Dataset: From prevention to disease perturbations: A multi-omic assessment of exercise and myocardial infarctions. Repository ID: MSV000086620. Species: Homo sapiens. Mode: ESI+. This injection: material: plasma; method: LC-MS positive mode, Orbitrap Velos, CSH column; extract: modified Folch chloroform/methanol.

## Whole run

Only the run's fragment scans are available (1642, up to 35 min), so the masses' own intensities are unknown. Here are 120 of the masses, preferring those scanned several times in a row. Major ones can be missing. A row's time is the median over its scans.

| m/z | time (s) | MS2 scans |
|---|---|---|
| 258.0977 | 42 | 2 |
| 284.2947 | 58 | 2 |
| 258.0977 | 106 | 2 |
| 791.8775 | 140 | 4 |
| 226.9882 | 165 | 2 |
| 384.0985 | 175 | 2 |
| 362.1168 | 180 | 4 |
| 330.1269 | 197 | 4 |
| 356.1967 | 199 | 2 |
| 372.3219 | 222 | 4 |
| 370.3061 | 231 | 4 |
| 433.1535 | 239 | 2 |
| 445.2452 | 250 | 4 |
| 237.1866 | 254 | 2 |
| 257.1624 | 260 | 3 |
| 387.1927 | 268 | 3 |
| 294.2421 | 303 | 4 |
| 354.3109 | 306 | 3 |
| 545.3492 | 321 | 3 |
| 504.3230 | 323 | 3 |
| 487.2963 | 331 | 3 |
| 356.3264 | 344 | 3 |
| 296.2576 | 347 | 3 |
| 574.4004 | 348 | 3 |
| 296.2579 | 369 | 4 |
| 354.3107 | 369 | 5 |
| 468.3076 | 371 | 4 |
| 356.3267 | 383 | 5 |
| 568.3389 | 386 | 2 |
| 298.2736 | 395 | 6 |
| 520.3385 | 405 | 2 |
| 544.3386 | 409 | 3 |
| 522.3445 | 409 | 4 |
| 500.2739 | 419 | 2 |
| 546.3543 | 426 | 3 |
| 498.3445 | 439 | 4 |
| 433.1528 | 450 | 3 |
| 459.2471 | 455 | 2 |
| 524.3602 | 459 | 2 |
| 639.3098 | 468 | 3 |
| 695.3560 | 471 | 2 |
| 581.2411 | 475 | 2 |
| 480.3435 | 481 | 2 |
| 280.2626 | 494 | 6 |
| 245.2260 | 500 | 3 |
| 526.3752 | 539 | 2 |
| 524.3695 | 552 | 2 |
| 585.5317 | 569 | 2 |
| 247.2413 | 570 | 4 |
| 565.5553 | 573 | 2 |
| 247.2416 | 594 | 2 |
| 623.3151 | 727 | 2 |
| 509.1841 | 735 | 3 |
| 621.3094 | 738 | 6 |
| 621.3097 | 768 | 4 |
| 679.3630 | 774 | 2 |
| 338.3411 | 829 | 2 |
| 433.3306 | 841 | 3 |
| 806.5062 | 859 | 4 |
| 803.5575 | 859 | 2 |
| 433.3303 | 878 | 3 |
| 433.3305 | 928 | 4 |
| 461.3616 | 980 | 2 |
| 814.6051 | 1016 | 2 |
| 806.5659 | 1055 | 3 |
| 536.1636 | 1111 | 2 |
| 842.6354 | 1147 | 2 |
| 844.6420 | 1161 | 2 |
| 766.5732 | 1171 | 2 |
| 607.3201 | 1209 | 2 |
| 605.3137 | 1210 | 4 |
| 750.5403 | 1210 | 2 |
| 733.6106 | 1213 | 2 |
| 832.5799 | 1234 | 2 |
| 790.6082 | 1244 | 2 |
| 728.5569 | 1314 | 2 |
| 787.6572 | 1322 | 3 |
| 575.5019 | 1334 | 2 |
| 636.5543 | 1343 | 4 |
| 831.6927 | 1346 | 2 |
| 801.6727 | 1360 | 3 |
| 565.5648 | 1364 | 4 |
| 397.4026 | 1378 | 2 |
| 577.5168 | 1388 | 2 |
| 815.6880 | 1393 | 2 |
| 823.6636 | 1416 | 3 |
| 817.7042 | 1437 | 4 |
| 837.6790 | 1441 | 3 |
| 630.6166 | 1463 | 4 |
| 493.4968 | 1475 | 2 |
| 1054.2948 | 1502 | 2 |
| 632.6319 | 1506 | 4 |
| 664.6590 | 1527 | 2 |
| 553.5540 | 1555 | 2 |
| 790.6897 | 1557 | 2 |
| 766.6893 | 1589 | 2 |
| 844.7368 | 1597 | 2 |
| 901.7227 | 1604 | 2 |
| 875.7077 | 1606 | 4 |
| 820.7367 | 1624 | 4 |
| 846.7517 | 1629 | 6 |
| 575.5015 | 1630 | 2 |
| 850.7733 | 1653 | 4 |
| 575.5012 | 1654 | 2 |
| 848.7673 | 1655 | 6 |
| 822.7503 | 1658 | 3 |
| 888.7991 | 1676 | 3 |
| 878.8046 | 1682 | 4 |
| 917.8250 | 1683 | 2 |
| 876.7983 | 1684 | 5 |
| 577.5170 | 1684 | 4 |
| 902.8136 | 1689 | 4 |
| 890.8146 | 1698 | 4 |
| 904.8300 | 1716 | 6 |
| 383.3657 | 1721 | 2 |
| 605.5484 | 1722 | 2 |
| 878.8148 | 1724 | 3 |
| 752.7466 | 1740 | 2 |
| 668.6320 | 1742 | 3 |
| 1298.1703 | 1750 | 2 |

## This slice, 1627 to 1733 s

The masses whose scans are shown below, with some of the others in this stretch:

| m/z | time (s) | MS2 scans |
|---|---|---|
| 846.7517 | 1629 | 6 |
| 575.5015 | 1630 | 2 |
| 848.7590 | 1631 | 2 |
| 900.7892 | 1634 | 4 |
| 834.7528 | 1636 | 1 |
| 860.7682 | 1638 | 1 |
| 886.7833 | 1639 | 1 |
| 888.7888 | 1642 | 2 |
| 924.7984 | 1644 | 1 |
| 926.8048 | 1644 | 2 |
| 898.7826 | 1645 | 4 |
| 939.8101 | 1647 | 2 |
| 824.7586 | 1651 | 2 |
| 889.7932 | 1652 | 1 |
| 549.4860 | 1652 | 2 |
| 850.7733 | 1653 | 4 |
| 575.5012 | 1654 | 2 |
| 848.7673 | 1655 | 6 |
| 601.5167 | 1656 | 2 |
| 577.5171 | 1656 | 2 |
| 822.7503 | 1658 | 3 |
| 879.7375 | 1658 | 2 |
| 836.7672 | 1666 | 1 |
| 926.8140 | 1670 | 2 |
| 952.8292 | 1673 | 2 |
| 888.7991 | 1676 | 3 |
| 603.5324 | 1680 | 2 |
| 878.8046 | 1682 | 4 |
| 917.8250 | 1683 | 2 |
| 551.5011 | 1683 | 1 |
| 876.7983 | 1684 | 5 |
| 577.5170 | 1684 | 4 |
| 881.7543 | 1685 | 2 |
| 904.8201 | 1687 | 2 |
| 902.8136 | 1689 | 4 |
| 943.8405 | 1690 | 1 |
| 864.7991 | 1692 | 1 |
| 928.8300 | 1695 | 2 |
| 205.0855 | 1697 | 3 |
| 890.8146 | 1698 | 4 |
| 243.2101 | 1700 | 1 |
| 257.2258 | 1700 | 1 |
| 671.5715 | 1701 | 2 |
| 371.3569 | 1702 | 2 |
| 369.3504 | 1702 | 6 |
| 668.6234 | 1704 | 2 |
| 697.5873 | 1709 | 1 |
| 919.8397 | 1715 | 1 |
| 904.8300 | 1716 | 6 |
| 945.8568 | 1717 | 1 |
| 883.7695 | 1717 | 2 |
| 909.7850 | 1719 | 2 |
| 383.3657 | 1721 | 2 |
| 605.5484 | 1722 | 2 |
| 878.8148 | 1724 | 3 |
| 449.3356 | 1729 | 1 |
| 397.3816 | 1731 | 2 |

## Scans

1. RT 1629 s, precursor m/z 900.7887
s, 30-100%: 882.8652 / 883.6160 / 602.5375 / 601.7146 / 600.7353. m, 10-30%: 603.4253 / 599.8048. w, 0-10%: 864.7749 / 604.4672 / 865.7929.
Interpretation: Ion formula probably C57H104NO6+. The selected precursor is its M+2 isotope peak.

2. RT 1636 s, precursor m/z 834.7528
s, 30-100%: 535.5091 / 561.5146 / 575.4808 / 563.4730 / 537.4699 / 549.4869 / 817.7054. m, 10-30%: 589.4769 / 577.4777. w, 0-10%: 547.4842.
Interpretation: Ion formula probably C52H100NO6+.

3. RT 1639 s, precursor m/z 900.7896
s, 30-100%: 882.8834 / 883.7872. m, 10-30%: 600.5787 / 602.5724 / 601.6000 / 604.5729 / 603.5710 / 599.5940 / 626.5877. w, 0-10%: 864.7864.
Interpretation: Ion formula probably C57H104NO6+. The selected precursor is its M+2 isotope peak.

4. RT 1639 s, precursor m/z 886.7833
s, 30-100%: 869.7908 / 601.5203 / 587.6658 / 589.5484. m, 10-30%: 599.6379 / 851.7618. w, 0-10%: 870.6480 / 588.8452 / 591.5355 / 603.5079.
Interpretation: The ion is C56H104NO6+.

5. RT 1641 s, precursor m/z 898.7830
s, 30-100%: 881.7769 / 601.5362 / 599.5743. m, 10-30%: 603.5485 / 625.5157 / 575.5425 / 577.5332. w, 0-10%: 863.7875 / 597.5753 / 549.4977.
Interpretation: The ion is C57H104NO6+. A better scan would help confirm this.

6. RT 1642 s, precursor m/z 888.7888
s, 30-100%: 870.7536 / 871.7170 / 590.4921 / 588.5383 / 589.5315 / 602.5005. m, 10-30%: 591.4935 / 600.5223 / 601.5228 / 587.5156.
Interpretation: Ion formula probably C56H104NO6+. The selected precursor is its M+2 isotope peak.

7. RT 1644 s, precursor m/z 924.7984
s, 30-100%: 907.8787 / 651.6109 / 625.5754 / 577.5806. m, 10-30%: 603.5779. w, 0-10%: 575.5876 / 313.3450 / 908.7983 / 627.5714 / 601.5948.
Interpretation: Ion formula probably C59H106NO6+.

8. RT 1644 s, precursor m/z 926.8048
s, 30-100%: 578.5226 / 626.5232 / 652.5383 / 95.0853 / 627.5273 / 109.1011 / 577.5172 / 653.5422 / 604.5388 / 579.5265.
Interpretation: Ion formula probably C59H106NO6+. Confidence 0.89. Class: Glycerolipids. The selected precursor is its M+2 isotope peak.

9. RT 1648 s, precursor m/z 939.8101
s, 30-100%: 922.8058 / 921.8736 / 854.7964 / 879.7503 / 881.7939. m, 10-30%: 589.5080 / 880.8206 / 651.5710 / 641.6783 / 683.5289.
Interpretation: Ion formula probably C59H107N2O6+. Another ion of the same compound would help confirm this. Confidence 0.59.
Peaks:
- m/z 922.8058 C59H106N2O5+•
- m/z 881.7939 C58H105O5+
- m/z 879.7503 C56H99N2O5+
- m/z 854.7964 C56H104NO4+
- m/z 651.5710 C44H75O3+
- m/z 589.5080 C37H67NO4+•

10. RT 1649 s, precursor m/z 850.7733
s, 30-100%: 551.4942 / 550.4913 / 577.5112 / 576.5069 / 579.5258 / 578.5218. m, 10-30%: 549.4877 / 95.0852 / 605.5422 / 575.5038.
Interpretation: The ion is C53H102NO6+. The selected precursor is its M+2 isotope peak.

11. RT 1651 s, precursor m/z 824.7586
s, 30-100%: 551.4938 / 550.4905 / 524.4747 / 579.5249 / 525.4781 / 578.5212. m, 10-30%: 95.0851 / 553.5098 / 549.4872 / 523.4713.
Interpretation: Ion formula probably C51H100NO6+. The selected precursor is its M+2 isotope peak.

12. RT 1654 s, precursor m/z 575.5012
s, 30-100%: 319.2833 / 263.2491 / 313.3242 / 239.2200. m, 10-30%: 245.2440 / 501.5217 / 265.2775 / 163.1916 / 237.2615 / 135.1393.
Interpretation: The ion is C37H67O4+. A better scan would help confirm this.

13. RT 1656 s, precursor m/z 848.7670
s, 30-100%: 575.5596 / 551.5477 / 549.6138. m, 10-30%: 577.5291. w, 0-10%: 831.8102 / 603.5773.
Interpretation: The ion is C53H102NO6+. A better scan would help confirm this.

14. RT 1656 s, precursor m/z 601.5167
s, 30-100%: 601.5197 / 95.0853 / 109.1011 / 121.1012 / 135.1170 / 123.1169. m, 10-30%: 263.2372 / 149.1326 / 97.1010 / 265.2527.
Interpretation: Ion formula probably C39H69O4+. Confidence 0.85.
Peaks:
- m/z 601.5197 C39H69O4+ (precursor)
- m/z 265.2527 C18H33O+
- m/z 263.2372 C18H31O+
- m/z 149.1326 C11H17+
- m/z 135.1170 C10H15+
- m/z 123.1169 C9H15+
- m/z 121.1012 C9H13+
- m/z 109.1011 C8H13+
- m/z 97.1010 C7H13+
- m/z 95.0853 C7H11+

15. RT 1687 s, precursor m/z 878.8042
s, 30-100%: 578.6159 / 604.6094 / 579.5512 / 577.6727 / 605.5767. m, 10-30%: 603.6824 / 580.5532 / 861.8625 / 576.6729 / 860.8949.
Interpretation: Ion formula probably C55H106NO6+. The selected precursor is its M+2 isotope peak.

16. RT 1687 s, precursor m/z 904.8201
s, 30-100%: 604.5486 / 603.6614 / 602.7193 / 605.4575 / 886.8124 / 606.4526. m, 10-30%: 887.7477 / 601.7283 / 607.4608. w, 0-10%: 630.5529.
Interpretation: Ion formula probably C57H108NO6+. The selected precursor is its M+2 isotope peak.

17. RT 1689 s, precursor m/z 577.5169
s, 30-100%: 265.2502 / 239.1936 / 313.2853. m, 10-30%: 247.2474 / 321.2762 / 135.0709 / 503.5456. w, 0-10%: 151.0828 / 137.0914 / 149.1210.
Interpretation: Ion formula probably C37H69O4+. A better scan would help confirm this.

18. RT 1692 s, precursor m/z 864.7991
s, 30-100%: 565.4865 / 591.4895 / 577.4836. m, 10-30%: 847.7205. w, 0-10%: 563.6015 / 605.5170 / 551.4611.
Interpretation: Ion formula probably C54H106NO6+. Much of the strong signal is not assigned to this ion.

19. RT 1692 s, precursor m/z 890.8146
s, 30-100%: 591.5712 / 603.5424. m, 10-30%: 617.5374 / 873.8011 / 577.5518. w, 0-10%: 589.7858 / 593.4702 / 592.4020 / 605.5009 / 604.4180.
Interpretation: The ion is C56H108NO6+. Confidence 0.93. Class: Glycerolipids. A better scan would help confirm this.
Peaks:
- m/z 617.5374 C39H71NO4+•
- m/z 591.5712 C39H75O3+

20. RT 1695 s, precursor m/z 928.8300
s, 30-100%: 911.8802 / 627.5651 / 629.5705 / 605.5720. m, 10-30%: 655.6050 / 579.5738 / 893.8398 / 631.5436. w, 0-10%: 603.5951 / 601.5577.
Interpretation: Ion formula probably C59H110NO6+.

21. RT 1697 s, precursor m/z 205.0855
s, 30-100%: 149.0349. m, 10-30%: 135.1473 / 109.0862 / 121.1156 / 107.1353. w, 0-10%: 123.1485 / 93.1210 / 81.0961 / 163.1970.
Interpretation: Ion formula probably C12H13O3+. A better scan would help confirm this. Much of the strong signal is not assigned to this ion.

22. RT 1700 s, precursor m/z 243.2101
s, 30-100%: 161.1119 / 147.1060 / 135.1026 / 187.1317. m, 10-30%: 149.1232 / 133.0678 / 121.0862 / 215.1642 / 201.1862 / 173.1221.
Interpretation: The ion is C18H27+. A better scan would help confirm this. Much of the strong signal is not assigned to this ion.

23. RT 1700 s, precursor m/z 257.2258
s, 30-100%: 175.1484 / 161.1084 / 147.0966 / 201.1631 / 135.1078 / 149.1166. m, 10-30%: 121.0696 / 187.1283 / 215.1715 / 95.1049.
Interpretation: Ion formula probably C19H29+. Much of the strong signal is not assigned to this ion.

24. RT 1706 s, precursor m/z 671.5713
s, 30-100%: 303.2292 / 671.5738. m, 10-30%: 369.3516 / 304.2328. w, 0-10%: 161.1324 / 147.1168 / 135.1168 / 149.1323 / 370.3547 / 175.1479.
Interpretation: A weak lead: CE 18:2, C45H76O2, [M+Na]+. Confidence 0.57.
Peaks:
- m/z 671.5738 C45H76NaO2+ (precursor)
- m/z 369.3516 C27H45+
- m/z 303.2292 C18H32NaO2+
- m/z 161.1324 C12H17+
- m/z 147.1168 C11H15+

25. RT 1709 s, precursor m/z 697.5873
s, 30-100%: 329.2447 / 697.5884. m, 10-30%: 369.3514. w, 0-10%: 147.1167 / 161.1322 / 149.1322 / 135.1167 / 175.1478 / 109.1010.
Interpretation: Likely formula C47H78O2 ([M+Na]+, ion C47H78NaO2+). Confidence 0.95. Class: Steroids and steroid derivatives.
Peaks:
- m/z 697.5884 C47H78NaO2+ (precursor)
- m/z 369.3514 C27H45+
- m/z 329.2447 C20H34NaO2+
- m/z 161.1322 C12H17+
- m/z 147.1167 C11H15+

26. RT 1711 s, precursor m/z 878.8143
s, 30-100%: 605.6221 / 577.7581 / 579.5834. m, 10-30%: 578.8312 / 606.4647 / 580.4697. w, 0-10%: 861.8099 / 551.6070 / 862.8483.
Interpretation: Likely formula C55H104O6 ([M+NH4]+, ion C55H108NO6+).

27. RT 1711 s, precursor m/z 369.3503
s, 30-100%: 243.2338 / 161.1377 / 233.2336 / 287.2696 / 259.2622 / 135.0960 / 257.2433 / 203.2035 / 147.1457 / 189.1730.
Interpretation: Ion formula probably C27H45+. A better scan would help confirm this. Much of the strong signal is not assigned to this ion.

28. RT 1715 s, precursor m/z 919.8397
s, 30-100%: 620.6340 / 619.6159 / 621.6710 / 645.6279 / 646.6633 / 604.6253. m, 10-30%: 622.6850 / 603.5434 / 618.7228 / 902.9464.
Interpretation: Ion formula probably C57H111N2O6+. A better scan would help confirm this. Confidence 0.76.
Peaks:
- m/z 645.6279 C42H81N2O2+
- m/z 622.6850 C42H88NO+
- m/z 620.6340 C41H82NO2+
- m/z 619.6159 C40H79N2O2+

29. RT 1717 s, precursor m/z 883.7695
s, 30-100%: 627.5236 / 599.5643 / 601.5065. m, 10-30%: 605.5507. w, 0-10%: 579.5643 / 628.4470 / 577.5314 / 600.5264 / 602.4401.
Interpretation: The ion is C55H104NaO6+. A better scan would help confirm this.

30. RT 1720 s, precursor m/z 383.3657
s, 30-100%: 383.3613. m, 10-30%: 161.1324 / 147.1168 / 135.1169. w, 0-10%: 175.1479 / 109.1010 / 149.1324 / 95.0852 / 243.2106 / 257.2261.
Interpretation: Ranked ion formulas (unconfirmed): C28H47+, score 0.81. Under C28H47+: peaks explained: 257.2261 C19H29+, 243.2106 C18H27+, 175.1479 C13H19+, 161.1324 C12H17+, 149.1324 C11H17+, 147.1168 C11H15+, 135.1169 C10H15+, 109.1010 C8H13+, 95.0852 C7H11+.

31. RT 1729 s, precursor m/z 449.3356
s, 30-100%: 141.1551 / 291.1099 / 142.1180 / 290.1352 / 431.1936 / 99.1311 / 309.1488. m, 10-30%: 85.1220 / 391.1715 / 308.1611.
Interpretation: Ion formula probably C26H45N2O4+. A better scan would help confirm this. Much of the strong signal is not assigned to this ion.

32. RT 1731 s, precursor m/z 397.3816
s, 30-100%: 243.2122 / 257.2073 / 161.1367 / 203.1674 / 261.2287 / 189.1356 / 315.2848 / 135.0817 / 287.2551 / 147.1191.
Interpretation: Ion formula probably C29H49+. A better scan would help confirm this. Much of the strong signal is not assigned to this ion.

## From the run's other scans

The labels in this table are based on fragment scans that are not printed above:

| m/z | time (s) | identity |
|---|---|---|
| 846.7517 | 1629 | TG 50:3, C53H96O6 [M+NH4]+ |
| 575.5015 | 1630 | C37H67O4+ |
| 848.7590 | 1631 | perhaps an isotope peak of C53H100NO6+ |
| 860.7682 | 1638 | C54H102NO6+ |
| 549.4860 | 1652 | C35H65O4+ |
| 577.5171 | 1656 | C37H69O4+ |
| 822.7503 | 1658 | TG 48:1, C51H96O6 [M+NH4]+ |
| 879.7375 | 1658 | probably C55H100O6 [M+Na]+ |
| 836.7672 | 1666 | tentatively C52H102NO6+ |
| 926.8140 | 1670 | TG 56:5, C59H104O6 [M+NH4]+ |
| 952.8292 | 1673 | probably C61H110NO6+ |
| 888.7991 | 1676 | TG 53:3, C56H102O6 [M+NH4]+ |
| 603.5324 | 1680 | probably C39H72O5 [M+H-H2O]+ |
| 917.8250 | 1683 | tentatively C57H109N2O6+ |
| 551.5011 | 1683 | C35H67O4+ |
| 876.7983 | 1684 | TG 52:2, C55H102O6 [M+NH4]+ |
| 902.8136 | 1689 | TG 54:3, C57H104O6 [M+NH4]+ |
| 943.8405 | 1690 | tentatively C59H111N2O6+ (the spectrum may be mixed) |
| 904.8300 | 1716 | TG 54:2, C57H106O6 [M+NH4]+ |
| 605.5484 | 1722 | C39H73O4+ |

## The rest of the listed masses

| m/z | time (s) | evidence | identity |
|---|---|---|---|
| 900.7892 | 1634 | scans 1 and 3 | perhaps an isotope peak of C57H104NO6+ |
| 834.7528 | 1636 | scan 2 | tentatively C52H100NO6+ |
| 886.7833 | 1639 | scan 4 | probably C56H104NO6+ |
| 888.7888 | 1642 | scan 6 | perhaps an isotope peak of C56H104NO6+ |
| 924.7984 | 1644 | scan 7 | tentatively C59H106NO6+ |
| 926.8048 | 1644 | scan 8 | perhaps an isotope peak of C59H106NO6+ |
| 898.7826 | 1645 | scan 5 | probably C57H104NO6+ |
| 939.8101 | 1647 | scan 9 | tentatively C59H107N2O6+ |
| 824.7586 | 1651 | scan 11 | perhaps an isotope peak of C51H100NO6+ |
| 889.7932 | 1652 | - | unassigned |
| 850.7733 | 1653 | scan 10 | perhaps an isotope peak of C53H102NO6+ |
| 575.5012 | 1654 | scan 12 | probably C37H67O4+ |
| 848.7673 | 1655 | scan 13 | probably C53H102NO6+ |
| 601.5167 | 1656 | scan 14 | tentatively C39H69O4+ |
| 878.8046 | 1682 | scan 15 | perhaps an isotope peak of C55H106NO6+ |
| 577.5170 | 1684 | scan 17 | tentatively C37H69O4+ |
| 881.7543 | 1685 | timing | probably [M+Na]+ of the molecule that gives 876.7983 (TG 52:2) |
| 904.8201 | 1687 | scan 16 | perhaps an isotope peak of C57H108NO6+ |
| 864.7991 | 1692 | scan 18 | tentatively C54H106NO6+ (the spectrum may be mixed) |
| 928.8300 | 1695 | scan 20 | tentatively C59H110NO6+ |
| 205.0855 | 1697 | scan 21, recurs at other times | tentatively C12H13O3+ (the spectrum may be mixed) (perhaps background, or a peak's tail) |
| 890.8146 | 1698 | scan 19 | probably C56H108NO6+ |
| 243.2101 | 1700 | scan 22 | probably C18H27+ (the spectrum may be mixed) |
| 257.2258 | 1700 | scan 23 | tentatively C19H29+ (the spectrum may be mixed) |
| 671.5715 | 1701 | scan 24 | tentatively CE 18:2, C45H76O2 [M+Na]+ |
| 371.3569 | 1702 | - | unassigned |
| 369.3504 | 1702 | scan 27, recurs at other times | tentatively C27H45+ (the spectrum may be mixed) (perhaps background, or a peak's tail) |
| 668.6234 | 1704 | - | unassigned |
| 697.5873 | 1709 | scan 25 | probably C47H78O2 [M+Na]+ |
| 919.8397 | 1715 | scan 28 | tentatively C57H111N2O6+ |
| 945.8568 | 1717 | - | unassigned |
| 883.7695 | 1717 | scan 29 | probably C55H104NaO6+ |
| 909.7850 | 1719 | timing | probably [M+Na]+ of the molecule that gives 904.8300 (TG 54:2) |
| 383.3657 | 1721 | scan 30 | unassigned |
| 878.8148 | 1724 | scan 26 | probably C55H104O6 [M+NH4]+ |
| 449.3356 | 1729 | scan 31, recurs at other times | tentatively C26H45N2O4+ (the spectrum may be mixed) (perhaps background, or a peak's tail) |
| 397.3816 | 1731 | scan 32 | tentatively C29H49+ (the spectrum may be mixed) |

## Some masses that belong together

- At 1684 s, 2 masses probably come from one molecule, TG 52:2 (C55H102O6): 876.7983 [M+NH4]+ and 881.7543 [M+Na]+.
- At 1716 s, 2 masses probably come from one molecule, TG 54:2 (C57H106O6): 904.8300 [M+NH4]+ and 909.7850 [M+Na]+.